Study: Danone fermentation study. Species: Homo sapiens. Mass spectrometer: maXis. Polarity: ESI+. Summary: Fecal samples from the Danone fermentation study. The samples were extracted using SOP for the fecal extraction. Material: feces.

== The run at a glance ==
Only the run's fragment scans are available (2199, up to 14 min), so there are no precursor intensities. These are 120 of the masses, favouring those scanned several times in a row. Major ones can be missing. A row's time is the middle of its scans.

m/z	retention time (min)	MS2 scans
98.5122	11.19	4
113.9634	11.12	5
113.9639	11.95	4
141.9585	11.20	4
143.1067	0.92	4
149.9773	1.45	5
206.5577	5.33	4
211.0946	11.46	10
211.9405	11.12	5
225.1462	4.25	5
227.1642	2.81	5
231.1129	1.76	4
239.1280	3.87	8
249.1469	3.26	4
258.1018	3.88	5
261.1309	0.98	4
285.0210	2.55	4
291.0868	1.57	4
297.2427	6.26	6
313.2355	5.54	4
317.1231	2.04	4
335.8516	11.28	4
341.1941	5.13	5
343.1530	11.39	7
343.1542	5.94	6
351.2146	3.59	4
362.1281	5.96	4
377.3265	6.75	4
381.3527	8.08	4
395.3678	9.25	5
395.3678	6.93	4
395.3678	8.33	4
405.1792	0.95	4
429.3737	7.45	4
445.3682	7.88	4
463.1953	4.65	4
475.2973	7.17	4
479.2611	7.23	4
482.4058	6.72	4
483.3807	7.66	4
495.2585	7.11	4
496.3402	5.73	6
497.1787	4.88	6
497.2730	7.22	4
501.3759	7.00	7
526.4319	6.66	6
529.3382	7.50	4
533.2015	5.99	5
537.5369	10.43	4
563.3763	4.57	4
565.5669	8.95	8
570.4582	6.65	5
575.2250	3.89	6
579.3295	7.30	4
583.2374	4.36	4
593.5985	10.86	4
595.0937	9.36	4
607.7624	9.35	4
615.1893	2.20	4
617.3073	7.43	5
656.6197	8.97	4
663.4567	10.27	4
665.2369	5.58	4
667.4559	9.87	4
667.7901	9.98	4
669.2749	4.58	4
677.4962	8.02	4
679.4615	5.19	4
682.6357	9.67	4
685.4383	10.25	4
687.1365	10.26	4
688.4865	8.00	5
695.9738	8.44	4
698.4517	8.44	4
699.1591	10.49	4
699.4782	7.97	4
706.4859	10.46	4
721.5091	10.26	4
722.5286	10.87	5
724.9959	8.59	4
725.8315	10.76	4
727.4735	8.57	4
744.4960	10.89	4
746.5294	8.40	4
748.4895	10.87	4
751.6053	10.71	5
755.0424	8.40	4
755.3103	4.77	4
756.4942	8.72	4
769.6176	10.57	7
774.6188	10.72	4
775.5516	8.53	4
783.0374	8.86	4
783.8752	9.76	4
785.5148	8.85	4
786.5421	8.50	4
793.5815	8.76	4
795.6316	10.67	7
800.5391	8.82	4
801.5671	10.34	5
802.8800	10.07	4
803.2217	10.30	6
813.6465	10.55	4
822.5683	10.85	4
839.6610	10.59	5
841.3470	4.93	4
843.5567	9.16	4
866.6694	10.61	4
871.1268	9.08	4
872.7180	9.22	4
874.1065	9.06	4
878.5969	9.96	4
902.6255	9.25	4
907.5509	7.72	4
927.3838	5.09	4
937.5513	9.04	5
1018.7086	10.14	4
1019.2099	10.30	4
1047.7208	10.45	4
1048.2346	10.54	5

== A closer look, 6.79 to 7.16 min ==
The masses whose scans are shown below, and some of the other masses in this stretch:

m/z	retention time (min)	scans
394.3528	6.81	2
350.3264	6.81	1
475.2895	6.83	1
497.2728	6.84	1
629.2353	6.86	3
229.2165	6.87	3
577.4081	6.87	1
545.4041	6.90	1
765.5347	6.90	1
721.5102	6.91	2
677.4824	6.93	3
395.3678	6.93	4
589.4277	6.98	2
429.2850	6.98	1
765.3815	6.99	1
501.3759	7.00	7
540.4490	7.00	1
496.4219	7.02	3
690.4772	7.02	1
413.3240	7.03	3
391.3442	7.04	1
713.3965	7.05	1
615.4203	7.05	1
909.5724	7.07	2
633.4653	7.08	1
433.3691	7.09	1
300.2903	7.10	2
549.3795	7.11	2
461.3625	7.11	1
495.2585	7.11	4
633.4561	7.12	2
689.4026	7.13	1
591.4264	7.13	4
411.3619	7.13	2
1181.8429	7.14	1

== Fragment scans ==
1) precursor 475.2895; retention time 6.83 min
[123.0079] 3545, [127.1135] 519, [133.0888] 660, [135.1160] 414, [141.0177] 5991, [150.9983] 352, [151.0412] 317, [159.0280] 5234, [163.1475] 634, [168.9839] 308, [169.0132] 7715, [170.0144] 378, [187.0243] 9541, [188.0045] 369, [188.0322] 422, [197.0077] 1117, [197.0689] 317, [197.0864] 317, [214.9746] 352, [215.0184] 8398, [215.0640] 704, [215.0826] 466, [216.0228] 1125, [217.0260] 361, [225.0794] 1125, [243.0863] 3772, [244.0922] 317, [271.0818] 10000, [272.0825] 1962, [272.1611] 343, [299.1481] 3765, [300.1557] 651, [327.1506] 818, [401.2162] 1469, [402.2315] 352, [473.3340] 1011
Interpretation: Fragments: 215.0184 C8H7O7+, 187.0243 C7H7O6+, 169.0132 C7H5O5+. C24H43O9+; most likely C24H42O9 as [M+H]+. No structure assigned. Likely class: Carboxylic acids and derivatives.

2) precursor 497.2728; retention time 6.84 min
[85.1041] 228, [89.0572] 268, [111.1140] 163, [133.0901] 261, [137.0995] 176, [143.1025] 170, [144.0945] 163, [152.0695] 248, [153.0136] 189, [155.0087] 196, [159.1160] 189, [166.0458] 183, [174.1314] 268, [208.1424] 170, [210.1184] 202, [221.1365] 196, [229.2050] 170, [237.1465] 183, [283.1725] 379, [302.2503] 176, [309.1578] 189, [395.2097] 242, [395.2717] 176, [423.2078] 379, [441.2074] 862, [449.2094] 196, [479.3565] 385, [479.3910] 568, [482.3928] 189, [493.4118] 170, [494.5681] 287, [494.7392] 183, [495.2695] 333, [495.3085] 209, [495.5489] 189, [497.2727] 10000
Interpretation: Elutes with scan 1, and the two masses fit one molecule, C24H42O9, as [M+H]+ there and [M+Na]+ here. The ion is then C24H42NaO9+.

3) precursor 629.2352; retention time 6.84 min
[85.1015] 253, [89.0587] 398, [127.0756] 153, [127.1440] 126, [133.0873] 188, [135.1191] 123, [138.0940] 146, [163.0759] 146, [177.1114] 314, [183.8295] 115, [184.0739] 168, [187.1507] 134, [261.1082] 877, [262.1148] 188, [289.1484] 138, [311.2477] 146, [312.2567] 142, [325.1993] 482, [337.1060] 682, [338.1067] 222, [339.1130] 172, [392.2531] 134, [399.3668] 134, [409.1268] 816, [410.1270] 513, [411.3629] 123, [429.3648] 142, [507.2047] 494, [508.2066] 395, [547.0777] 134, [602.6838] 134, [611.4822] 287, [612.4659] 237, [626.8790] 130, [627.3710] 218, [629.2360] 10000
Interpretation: Small ions: 127.0756 C7H11O2+, 89.0587 C4H9O2+, 85.1015 C6H13+.

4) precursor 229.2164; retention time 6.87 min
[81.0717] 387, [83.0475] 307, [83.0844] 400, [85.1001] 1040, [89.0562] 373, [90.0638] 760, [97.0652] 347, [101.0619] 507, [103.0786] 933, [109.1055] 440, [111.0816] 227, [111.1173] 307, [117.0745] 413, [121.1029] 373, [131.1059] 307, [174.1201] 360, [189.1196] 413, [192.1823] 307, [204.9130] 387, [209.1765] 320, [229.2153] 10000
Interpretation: Fragments: 131.1059 C7H15O2+, 111.1173 C8H15+, 97.0652 C6H9O+, 85.1001 C6H13+. C14H29O2+; most likely C14H28O2 as [M+H]+. No structure assigned.

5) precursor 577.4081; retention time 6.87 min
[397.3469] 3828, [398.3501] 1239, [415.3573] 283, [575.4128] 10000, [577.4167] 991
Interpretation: Best ion formula, uncertain: C34H57O7+. A better scan would help confirm this. Much of the strong signal is not assigned to this ion.

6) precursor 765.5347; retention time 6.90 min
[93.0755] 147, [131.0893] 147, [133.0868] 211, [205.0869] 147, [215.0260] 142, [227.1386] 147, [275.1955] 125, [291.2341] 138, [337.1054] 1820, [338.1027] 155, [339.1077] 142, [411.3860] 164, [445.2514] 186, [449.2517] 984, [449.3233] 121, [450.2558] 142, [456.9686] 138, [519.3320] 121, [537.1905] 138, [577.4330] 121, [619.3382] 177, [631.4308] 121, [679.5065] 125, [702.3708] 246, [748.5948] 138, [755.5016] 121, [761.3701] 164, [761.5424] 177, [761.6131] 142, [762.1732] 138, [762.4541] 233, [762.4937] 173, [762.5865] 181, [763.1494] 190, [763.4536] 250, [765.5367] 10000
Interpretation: Best ion formula, uncertain: C38H78NaO13+. This ion alone may not settle the call.

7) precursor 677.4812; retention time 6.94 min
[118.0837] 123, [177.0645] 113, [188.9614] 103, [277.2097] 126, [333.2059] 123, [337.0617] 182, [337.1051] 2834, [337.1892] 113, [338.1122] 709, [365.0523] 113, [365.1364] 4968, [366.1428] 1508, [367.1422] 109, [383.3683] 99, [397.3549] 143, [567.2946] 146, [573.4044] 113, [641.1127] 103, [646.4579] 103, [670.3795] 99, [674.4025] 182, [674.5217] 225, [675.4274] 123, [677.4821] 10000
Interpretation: Best ion formula, uncertain: C34H70NaO11+. This ion alone may not settle the call.

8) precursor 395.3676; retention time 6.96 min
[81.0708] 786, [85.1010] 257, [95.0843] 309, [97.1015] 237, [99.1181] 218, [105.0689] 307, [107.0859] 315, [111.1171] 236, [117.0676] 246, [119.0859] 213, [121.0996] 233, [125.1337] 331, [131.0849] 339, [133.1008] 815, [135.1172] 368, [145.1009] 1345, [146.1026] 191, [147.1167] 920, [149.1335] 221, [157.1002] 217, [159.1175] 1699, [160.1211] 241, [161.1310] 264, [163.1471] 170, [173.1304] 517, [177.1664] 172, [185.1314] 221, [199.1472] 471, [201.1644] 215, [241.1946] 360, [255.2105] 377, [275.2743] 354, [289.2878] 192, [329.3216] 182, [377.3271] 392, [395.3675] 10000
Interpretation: Fragment formulas: 159.1175 C12H15+, 147.1167 C11H15+, 145.1009 C11H13+, 133.1008 C10H13+. Best ion formula, uncertain: C29H47+. Likely class: Steroids and steroid derivatives.
Candidates, with the chance of each:
Ikshusterol, CCC(CCC(C)C1CCC2C3C(O)C=C4CC(O)CCC4(C)C3CCC12C)C(C)C as [M+H-2H2O]+ (19%)
Stigmast-4-ene-3,6-diol, CCC(CCC(C)C1CCC2C3CC(O)C4=CC(O)CCC4(C)C3CCC12C)C(C)C as [M+H-2H2O]+ (4%)
CCC(CCC(C)C1CCC2C3C=CC4=CC=CCC4(C)C3CCC12C)C(C)C as [M+H]+ (4%)
something else (73%)

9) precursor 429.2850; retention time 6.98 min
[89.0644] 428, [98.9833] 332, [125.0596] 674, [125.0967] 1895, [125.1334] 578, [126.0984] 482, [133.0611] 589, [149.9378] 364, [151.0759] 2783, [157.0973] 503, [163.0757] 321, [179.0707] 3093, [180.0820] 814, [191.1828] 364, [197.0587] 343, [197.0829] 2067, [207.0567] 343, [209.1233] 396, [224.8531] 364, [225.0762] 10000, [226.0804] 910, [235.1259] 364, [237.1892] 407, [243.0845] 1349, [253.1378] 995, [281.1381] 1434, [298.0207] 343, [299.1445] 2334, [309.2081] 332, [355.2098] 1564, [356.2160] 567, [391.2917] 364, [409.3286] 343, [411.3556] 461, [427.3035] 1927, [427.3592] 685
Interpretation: C23H41O7+; most likely C23H40O7 as [M+H]+. No structure assigned. A better scan would help confirm this.

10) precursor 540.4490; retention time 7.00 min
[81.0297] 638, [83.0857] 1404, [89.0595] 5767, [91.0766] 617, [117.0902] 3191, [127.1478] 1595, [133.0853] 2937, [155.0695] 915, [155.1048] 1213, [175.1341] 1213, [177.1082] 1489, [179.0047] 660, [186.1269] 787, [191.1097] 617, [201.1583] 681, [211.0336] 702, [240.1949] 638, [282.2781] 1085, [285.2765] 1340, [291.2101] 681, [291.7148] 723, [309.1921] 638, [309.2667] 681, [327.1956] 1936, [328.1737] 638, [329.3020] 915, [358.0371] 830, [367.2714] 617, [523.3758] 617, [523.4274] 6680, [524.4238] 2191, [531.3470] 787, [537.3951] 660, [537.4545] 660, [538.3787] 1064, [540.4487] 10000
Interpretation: Best ion formula, uncertain: C28H62NO8+. A better scan would help confirm this.

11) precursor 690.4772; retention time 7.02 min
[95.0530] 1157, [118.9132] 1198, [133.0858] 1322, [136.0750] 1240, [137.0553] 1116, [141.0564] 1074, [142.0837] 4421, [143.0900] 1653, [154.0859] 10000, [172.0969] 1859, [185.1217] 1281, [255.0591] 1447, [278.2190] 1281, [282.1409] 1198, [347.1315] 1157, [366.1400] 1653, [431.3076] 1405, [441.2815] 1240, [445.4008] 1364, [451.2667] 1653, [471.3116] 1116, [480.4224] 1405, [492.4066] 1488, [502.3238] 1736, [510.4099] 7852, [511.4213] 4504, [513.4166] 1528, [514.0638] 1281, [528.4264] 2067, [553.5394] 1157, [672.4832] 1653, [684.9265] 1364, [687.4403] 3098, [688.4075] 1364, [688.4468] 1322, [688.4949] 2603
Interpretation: Precursor loses C6H10O5 to 528.4264. Small ions: 172.0969 C8H14NO3+.

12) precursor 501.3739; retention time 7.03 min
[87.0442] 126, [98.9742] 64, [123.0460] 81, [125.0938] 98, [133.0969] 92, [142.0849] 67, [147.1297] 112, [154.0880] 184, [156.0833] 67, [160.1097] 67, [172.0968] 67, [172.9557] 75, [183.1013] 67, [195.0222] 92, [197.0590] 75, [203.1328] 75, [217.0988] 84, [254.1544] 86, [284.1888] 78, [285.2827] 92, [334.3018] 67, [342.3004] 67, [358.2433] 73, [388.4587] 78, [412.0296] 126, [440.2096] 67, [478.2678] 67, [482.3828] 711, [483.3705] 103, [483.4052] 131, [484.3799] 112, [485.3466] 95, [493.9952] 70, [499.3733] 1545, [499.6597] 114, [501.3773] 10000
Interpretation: Small ions: 133.0969 C5H13N2O2+, 87.0442 C4H7O2+.

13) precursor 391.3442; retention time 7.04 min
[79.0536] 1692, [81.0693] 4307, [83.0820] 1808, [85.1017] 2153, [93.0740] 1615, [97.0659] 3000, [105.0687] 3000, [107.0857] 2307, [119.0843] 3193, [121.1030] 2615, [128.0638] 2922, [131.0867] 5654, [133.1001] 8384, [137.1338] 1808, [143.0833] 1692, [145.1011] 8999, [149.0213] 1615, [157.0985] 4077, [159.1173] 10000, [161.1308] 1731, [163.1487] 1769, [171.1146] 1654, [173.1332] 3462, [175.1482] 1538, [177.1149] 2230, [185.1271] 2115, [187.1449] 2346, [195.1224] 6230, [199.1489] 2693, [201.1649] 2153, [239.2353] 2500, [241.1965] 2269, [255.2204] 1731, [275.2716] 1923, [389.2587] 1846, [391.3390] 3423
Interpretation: Small ions: 173.1332 C13H17+, 159.1173 C12H15+, 145.1011 C11H13+, 133.1001 C10H13+, 81.0693 C6H9+.

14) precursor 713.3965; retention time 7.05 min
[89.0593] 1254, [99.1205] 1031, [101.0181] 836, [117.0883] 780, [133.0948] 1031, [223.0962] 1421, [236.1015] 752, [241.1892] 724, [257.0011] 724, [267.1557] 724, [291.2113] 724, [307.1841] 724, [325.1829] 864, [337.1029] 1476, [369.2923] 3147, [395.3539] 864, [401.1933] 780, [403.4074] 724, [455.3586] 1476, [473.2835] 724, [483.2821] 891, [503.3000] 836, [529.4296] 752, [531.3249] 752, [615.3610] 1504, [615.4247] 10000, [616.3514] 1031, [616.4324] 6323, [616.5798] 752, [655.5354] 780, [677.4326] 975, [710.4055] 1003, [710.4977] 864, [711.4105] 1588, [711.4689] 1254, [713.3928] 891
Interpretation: Best ion formula, uncertain: C35H63NaO11P+. A better scan would help confirm this.

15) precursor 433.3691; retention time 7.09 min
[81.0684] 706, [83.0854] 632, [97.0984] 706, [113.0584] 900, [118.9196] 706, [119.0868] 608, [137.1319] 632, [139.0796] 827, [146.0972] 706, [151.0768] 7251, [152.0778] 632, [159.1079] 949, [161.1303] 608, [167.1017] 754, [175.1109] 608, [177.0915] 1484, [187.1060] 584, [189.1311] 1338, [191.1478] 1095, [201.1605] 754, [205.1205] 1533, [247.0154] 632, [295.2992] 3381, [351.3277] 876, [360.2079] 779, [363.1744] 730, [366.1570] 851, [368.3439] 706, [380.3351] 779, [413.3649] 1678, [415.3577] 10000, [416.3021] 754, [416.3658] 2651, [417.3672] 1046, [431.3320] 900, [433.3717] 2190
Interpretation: Precursor loses H2O to 415.3577. Composition C28H49O3+; not identified further. A better scan would help confirm this.
Candidates for C28H48O3 [M+H]+, with the chance of each:
gamma-tocopherylquinone, CC1=C(C)C(=O)C(CCC(C)(O)CCCC(C)CCCC(C)CCCC(C)C)=CC1=O (16%)
beta-Tocopheryl quinone, CC1=CC(=O)C(C)=C(CCC(C)(O)CCCC(C)CCCC(C)CCCC(C)C)C1=O (14%)
something else (70%)

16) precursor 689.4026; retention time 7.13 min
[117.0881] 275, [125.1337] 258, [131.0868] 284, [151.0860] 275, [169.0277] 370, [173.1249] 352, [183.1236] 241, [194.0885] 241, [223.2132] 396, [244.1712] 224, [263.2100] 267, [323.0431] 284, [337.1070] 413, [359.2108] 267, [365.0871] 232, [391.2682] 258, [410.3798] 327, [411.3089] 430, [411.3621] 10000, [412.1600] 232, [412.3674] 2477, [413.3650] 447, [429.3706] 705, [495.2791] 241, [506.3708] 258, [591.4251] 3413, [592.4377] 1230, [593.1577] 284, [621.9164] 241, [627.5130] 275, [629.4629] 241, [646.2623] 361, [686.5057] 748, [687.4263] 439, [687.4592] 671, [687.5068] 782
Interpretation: Assigned product ions: 591.4251 C35H59O7+, 411.3621 C29H47O+. Composition C35H62O11P+; not identified further.

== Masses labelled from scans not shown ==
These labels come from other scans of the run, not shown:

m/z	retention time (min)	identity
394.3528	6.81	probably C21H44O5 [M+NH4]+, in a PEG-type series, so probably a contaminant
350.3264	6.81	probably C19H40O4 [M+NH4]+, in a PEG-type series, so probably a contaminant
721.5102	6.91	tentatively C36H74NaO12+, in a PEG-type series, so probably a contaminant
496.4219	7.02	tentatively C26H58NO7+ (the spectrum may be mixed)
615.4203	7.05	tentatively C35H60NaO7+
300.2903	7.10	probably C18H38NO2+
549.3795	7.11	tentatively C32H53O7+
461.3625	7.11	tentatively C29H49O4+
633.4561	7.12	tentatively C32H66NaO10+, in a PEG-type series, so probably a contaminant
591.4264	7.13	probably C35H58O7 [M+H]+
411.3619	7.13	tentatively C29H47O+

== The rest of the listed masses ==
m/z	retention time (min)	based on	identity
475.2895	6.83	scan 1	probably C24H42O9 [M+H]+
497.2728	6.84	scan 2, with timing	probably [M+Na]+ of the molecule that gives 475.2895 (C24H42O9)
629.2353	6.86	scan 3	unlabelled
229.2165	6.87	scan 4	probably C14H28O2 [M+H]+
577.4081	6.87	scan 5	tentatively C34H57O7+ (the spectrum may be mixed)
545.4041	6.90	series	likely a PEG-type polymer or detergent, in a series 44.026 Da apart in neutral mass
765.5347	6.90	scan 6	tentatively C38H78NaO13+, in a PEG-type series, so probably a contaminant
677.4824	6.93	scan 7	tentatively C34H70NaO11+, in a PEG-type series, so probably a contaminant
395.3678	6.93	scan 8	tentatively C29H47+
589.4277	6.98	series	likely a PEG-type polymer or detergent, in a series 44.026 Da apart in neutral mass
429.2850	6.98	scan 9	probably C23H40O7 [M+H]+
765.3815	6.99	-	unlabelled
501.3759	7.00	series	likely a PEG-type polymer or detergent, in a series 44.026 Da apart in neutral mass
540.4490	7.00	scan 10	tentatively C28H62NO8+
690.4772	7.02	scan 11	unlabelled
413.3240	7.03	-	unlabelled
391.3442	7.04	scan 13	unlabelled
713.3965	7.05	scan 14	tentatively C35H63NaO11P+
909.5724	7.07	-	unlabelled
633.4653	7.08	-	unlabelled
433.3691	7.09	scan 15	probably C28H49O3+
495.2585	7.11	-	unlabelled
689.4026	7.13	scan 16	C35H62O11P+
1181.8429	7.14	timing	probably [2M+H]+ of the molecule that gives 591.4264 (C35H58O7)

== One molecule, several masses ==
- At 6.83 min, 2 masses probably come from one molecule, C24H42O9: 475.2895 [M+H]+ and 497.2728 [M+Na]+.
- At 7.13 min, 2 masses probably come from one molecule, C35H58O7: 591.4264 [M+H]+ and 1181.8429 [2M+H]+.